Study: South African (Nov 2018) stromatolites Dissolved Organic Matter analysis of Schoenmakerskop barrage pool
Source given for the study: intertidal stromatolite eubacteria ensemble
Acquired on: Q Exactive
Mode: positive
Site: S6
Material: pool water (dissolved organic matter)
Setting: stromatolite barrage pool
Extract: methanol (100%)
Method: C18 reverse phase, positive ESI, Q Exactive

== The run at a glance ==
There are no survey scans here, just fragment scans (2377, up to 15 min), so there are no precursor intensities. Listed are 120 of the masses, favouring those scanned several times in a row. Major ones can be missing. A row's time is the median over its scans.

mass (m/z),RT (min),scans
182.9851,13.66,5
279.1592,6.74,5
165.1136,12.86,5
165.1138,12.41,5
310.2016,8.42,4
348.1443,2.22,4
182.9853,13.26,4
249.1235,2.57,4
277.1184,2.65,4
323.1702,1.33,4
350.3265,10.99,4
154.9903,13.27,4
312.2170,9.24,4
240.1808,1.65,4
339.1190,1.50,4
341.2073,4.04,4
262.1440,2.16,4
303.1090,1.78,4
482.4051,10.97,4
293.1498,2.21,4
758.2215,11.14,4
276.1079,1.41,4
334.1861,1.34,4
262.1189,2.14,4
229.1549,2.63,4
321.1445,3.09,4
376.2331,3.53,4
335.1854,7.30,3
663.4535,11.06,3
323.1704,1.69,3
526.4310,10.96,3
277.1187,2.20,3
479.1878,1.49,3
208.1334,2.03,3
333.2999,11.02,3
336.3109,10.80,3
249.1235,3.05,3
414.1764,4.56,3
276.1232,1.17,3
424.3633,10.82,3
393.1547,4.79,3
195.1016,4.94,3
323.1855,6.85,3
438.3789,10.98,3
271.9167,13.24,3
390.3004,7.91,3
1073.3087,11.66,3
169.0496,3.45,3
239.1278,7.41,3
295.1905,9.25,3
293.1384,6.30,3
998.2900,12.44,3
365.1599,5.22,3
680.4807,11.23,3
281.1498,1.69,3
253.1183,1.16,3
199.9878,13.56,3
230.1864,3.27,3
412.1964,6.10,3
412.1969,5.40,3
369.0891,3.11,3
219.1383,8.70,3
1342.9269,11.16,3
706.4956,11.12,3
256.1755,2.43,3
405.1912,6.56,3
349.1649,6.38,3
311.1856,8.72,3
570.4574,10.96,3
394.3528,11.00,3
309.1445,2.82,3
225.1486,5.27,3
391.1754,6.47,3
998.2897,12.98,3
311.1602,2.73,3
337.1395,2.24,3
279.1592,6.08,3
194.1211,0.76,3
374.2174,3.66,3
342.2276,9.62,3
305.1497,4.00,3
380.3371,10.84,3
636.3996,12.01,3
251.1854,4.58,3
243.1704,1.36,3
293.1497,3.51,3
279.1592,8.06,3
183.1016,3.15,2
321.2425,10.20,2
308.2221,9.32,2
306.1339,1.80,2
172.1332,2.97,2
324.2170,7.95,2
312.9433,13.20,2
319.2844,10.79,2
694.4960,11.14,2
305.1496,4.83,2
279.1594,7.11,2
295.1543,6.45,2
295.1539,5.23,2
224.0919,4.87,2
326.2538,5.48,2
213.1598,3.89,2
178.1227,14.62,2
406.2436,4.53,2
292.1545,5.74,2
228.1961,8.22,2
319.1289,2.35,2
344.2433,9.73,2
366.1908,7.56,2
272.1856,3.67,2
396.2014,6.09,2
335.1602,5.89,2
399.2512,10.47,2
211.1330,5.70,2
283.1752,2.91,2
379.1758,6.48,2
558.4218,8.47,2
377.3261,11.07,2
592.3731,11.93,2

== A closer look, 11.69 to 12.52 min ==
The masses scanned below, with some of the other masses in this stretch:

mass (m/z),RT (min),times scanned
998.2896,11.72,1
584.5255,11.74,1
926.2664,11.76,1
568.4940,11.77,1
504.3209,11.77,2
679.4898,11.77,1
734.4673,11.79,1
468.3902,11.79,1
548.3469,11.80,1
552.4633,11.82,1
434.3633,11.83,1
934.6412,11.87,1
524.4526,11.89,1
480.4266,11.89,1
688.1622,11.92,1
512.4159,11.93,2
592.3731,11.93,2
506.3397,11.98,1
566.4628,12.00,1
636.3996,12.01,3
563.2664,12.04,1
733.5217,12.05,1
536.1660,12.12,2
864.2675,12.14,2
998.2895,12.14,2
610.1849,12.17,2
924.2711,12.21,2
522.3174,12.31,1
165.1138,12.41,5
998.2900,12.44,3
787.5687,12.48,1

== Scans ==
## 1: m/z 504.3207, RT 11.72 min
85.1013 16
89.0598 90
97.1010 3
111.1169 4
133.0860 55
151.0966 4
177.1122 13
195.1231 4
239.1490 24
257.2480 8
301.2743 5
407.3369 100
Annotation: Likely C12-alkyl-5-ethoxy-sulfate, CCCCCCCCCCCCOCCOCCOCCOCCOCCOS(=O)(=O)O or a close isomer (C22H46O9S, [M+NH4]+). (p = 0.74). Likely class: Organic sulfuric acids and derivatives.
Peaks:
  407.3369 C22H47O6+ loss of H3NO3S
  301.2743 C18H37O3+
  257.2480 C16H33O2+
  239.1490 C10H23O6+
  177.1122 C8H17O4+
  151.0966 C6H15O4+
  89.0598 C4H9O2+
  85.1013 C6H13+

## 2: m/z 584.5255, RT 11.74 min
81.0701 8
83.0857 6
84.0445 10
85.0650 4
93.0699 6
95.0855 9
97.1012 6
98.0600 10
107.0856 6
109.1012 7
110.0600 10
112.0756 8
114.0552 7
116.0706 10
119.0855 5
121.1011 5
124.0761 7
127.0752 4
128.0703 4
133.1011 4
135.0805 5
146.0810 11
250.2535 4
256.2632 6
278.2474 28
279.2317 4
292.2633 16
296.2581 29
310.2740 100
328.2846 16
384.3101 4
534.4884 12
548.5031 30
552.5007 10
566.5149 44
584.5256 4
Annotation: Probably Cer 35:1;O4, C35H69NO5, as [M+H]+. (p = 0.83).
Peaks:
  584.5256 C35H70NO5+ precursor
  566.5149 C35H68NO4+ loss of H2O
  548.5031 C35H66NO3+ loss of 2 H2O
  534.4884 C34H64NO3+
  328.2846 C19H38NO3+
  310.2740 C19H36NO2+
  296.2581 C18H34NO2+
  292.2633 C19H34NO+
  279.2317 C18H31O2+
  278.2474 C18H32NO+
  256.2632 C16H34NO+
  250.2535 C17H32N+
  146.0810 C6H12NO3+
  127.0752 C7H11O2+
  124.0761 C7H10NO+
  119.0855 C9H11+
  116.0706 C5H10NO2+
  114.0552 C5H8NO2+
  112.0756 C6H10NO+
  110.0600 C6H8NO+
  109.1012 C8H13+
  107.0856 C8H11+
  98.0600 C5H8NO+
  97.1012 C7H13+
  95.0855 C7H11+
  93.0699 C7H9+
  85.0650 C5H9O+
  84.0445 C4H6NO+
  83.0857 C6H11+
  81.0701 C6H9+

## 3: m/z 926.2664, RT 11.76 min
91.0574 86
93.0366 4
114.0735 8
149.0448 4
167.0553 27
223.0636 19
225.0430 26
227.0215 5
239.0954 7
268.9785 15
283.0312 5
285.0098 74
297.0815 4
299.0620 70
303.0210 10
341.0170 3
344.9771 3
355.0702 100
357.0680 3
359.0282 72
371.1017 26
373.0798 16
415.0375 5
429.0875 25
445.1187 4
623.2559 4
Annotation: Reads as siloxane background ion. (p = 0.95)

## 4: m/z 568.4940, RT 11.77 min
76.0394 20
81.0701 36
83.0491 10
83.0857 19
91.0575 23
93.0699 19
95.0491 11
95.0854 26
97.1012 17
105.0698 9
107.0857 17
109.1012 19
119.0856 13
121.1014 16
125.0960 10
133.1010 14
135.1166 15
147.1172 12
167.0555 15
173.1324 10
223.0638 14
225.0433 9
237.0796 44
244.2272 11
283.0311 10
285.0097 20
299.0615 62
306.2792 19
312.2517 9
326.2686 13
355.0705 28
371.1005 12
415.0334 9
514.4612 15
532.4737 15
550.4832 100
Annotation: Probably Cer 34:2;O4, C34H65NO5, as [M+H]+. (p = 0.76).
Peaks:
  550.4832 C34H64NO4+ loss of H2O
  532.4737 C34H62NO3+ loss of 2 H2O
  514.4612 C34H60NO2+ loss of 3 H2O
  326.2686 C19H36NO3+
  306.2792 C20H36NO+
  244.2272 C14H30NO2+
  173.1324 C13H17+
  147.1172 C11H15+
  135.1166 C10H15+
  125.0960 C8H13O+
  119.0856 C9H11+
  109.1012 C8H13+
  107.0857 C8H11+
  105.0698 C8H9+
  97.1012 C7H13+
  95.0854 C7H11+
  95.0491 C6H7O+
  93.0699 C7H9+
  83.0857 C6H11+
  83.0491 C5H7O+
  81.0701 C6H9+
  76.0394 C2H6NO2+

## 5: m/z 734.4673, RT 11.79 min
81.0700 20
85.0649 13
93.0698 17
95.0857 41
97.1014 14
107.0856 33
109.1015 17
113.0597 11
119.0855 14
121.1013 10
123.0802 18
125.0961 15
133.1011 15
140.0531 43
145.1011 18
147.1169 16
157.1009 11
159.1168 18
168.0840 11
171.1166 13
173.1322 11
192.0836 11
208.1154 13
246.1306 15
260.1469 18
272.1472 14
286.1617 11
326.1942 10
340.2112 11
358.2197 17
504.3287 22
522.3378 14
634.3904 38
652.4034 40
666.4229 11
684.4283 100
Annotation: By mass alone: 173.1322 C13H17+, 171.1166 C13H15+, 159.1168 C12H15+, 157.1009 C12H13+, 147.1169 C11H15+, 145.1011 C11H13+, 125.0961 C8H13O+, 119.0855 C9H11+, 113.0597 C6H9O2+, 109.1015 C8H13+, 107.0856 C8H11+, 97.1014 C7H13+, 95.0857 C7H11+, 93.0698 C7H9+, 85.0649 C5H9O+, 81.0700 C6H9+.

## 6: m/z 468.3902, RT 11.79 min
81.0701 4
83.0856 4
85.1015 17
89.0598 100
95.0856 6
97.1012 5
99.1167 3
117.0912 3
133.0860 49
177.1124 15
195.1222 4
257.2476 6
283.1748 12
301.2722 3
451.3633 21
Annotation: Likely formula C24H50O7 ([M+NH4]+, ion C24H54NO7+). (p = 0.80).
Peaks:
  451.3633 C24H51O7+ loss of NH3
  283.1748 C12H27O7+
  257.2476 C16H33O2+
  97.1012 C7H13+
  95.0856 C7H11+
  85.1015 C6H13+
  83.0856 C6H11+
Chance of each structure for C24H50O7 [M+NH4]+:
  Hexaethylene glycol monododecyl ether, CCCCCCCCCCCCOCCOCCOCCOCCOCCOCCO 20%
  CCCCCCCCCCC(C)OCCOCCOCCOCCOCCOCCO (in silico) 5%
  something else 75%

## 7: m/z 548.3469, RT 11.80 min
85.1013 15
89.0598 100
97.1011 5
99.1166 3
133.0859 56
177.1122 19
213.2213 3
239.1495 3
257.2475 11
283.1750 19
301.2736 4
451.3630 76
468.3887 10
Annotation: Tentatively CCCCCCCCCCCCOCCOCCOCCOCCOCCOCCOS(=O)(=O)O or a related isomer (C24H50O10S, [M+NH4]+). (p = 0.70). Likely class: Organic sulfuric acids and derivatives.
Peaks:
  451.3630 C24H51O7+ loss of H3NO3S
  301.2736 C18H37O3+
  283.1750 C12H27O7+
  257.2475 C16H33O2+
  177.1122 C8H17O4+
  97.1011 C7H13+
  89.0598 C4H9O2+
  85.1013 C6H13+

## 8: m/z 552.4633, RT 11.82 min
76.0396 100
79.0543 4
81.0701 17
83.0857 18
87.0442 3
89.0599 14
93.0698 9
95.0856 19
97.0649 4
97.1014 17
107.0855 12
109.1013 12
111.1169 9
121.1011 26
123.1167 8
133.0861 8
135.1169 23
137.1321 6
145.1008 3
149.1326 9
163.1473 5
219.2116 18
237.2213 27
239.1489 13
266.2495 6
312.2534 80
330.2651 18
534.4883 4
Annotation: Tentatively CC(C)CCCCCCCC=CCCC(=O)OC(CCCCCCCCCCC(C)C)CC(=O)NCC(=O)O or a related isomer (C33H61NO5, [M+H]+). (p = 0.51).
Peaks:
  312.2534 C18H34NO3+
  237.2213 C16H29O+
  219.2116 C16H27+
  163.1473 C12H19+
  149.1326 C11H17+
  137.1321 C10H17+
  135.1169 C10H15+
  123.1167 C9H15+
  111.1169 C8H15+
  109.1013 C8H13+
  107.0855 C8H11+
  97.1014 C7H13+
  97.0649 C6H9O+
  95.0856 C7H11+
  93.0698 C7H9+
  83.0857 C6H11+
  81.0701 C6H9+
  76.0396 C2H6NO2+
Chance of each structure for C33H61NO5 [M+H]+:
  CC(C)CCCCCCCC=CCCC(=O)OC(CCCCCCCCCCC(C)C)CC(=O)NCC(=O)O 18%
  2-[8-[(Z)-pentadec-9-enoyl]oxyhexadecanoylamino]acetic acid, CCCCCC=CCCCCCCCC(=O)OC(CCCCCCCC)CCCCCCC(=O)NCC(=O)O 9%
  something else 73%

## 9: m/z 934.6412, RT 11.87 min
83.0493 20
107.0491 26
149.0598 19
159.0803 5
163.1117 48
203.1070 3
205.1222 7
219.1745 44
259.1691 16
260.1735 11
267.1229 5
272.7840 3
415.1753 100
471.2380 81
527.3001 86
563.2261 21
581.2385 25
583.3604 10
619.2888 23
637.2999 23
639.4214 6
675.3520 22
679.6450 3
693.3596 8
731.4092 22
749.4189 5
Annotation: [M+NH4]+ of C56H84O10, probably CC(C)(C)c1cc(CCC(=O)OCC(CO)(COC(=O)CCc2cc(C(C)(C)C)c(O)c(C(C)(C)C)c2)COC(=O)CCc2cc(C(C)(C)C)c(O)c(C(C)(C)C)c2)cc(C(C)(C)C)c1O. (p = 0.74).
Peaks:
  637.2999 C36H45O10+
  581.2385 C32H37O10+
  527.3001 C31H43O7+
  471.2380 C27H35O7+
  415.1753 C23H27O7+
  267.1229 C14H19O5+
  259.1691 C17H23O2+
  219.1745 C15H23O+
  205.1222 C13H17O2+
  163.1117 C11H15O+
  159.0803 C11H11O+
  149.0598 C9H9O2+
  107.0491 C7H7O+ hydroxybenzyl
  83.0493 C5H7O+
Chance of each structure for C56H84O10 [M+NH4]+:
  CC(C)(C)c1cc(CCC(=O)OCC(CO)(COC(=O)CCc2cc(C(C)(C)C)c(O)c(C(C)(C)C)c2)COC(=O)CCc2cc(C(C)(C)C)c(O)c(C(C)(C)C)c2)cc(C(C)(C)C)c1O 74%
  something else 26%

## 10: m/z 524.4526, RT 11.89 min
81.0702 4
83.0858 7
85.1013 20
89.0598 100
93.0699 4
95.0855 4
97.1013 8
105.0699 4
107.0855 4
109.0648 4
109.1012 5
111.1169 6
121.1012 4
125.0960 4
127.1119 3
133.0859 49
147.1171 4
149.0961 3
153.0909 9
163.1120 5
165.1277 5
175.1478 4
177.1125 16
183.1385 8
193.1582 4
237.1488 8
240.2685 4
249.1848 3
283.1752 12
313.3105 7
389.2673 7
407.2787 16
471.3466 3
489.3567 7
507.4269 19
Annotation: Likely formula C28H58O7 ([M+NH4]+, ion C28H62NO7+). A better scan would help confirm this. (p = 0.92).
Peaks:
  507.4269 C28H59O7+ loss of NH3
  283.1752 C12H27O7+
  240.2685 C16H34N+
  237.1488 C14H21O3+
  193.1582 C13H21O+
  183.1385 C11H19O2+
  175.1478 C13H19+
  165.1277 C11H17O+
  163.1120 C11H15O+
  153.0909 C9H13O2+
  125.0960 C8H13O+
  111.1169 C8H15+
  109.1012 C8H13+
  107.0855 C8H11+
  97.1013 C7H13+
  95.0855 C7H11+
  85.1013 C6H13+
  83.0858 C6H11+
Chance of each structure for C28H58O7 [M+NH4]+:
  CCCCCCCCCCCCCCCCOCCOCCOCCOCCOCCOCCO 34%
  something else 66%

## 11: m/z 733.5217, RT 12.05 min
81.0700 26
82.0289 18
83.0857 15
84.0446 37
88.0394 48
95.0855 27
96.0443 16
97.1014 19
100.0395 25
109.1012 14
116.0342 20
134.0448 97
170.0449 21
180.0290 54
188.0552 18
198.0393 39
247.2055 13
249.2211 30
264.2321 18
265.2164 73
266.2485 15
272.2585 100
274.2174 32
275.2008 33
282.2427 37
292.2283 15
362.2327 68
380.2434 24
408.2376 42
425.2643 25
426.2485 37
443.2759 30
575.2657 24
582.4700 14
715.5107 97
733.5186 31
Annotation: Losses from the precursor: H2O to 715.5107. By mass alone: 170.0449 C7H8NO4+, 116.0342 C4H6NO3+, 109.1012 C8H13+, 100.0395 C4H6NO2+, 97.1014 C7H13+, 96.0443 C5H6NO+, 95.0855 C7H11+, 88.0394 C3H6NO2+, 84.0446 C4H6NO+, 83.0857 C6H11+, 82.0289 C4H4NO+, 81.0700 C6H9+. Often a marker: 84.0446 (glutamate or glutamine fragment); isomers are possible.

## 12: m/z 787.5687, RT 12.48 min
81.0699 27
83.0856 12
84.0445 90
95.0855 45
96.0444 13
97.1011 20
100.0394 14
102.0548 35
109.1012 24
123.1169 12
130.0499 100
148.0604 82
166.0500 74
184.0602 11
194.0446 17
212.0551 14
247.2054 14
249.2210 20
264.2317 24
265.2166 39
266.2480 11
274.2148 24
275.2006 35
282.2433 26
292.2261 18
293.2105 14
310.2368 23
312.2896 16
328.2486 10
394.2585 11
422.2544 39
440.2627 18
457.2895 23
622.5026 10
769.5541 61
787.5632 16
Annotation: Ion formula probably C42H79N2O11+. (p = 0.61).
Peaks:
  787.5632 C42H79N2O11+ precursor
  622.5026 C37H68NO6+
  457.2895 C23H41N2O7+
  440.2627 C23H38NO7+
  422.2544 C23H36NO6+
  394.2585 C22H36NO5+
  328.2486 C18H34NO4+
  312.2896 C19H38NO2+
  310.2368 C18H32NO3+
  293.2105 C18H29O3+
  292.2261 C18H30NO2+
  282.2433 C17H32NO2+
  275.2006 C18H27O2+
  266.2480 C17H32NO+
  265.2166 C17H29O2+
  264.2317 C17H30NO+
  249.2210 C17H29O+
  247.2054 C17H27O+
  212.0551 C9H10NO5+
  194.0446 C9H8NO4+
  184.0602 C8H10NO4+
  166.0500 C8H8NO3+
  148.0604 C5H10NO4+
  130.0499 C5H8NO3+
  123.1169 C9H15+
  109.1012 C8H13+
  102.0548 C4H8NO2+
  100.0394 C4H6NO2+
  97.1011 C7H13+
  96.0444 C5H6NO+
  95.0855 C7H11+
  84.0445 C4H6NO+
  83.0856 C6H11+
  81.0699 C6H9+

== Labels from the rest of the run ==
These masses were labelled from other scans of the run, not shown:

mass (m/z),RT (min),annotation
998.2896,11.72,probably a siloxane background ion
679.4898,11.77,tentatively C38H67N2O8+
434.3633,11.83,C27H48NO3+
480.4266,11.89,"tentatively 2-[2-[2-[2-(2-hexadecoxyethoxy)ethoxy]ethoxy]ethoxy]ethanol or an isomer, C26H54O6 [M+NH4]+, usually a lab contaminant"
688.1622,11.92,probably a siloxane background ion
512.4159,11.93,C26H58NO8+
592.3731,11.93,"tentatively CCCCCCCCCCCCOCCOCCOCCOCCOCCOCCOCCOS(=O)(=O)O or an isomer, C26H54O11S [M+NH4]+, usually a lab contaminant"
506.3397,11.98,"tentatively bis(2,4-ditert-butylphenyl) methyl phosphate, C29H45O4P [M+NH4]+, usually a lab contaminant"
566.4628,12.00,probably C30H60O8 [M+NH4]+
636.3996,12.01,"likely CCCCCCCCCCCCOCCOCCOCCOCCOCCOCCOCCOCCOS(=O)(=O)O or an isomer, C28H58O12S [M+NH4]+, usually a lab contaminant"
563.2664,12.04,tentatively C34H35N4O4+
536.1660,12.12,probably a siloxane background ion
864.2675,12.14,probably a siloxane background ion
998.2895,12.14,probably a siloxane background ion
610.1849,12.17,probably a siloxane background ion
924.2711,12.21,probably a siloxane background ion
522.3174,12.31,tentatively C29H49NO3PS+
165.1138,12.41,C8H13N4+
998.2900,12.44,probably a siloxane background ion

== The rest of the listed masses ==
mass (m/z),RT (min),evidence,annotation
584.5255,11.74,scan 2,"likely Cer 35:1;O4, C35H69NO5 [M+H]+"
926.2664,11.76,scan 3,probably a siloxane background ion
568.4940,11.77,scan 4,"likely Cer 34:2;O4, C34H65NO5 [M+H]+"
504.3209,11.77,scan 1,"likely C12-alkyl-5-ethoxy-sulfate or an isomer, C22H46O9S [M+NH4]+, usually a lab contaminant"
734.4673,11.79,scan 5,unknown
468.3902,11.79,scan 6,probably C24H50O7 [M+NH4]+
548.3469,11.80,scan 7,"tentatively CCCCCCCCCCCCOCCOCCOCCOCCOCCOCCOS(=O)(=O)O or an isomer, C24H50O10S [M+NH4]+, usually a lab contaminant"
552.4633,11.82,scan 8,"tentatively CC(C)CCCCCCCC=CCCC(=O)OC(CCCCCCCCCCC(C)C)CC(=O)NCC(=O)O or an isomer, C33H61NO5 [M+H]+"
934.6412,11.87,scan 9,"likely CC(C)(C)c1cc(CCC(=O)OCC(CO)(COC(=O)CCc2cc(C(C)(C)C)c(O)c(C(C)(C)C)c2)COC(=O)CCc2cc(C(C)(C)C)c(O)c(C(C)(C)C)c2)cc(C(C)(C)C)c1O, C56H84O10 [M+NH4]+, usually a lab contaminant"
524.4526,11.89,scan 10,probably C28H58O7 [M+NH4]+
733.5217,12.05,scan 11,unknown
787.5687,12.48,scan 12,tentatively C42H79N2O11+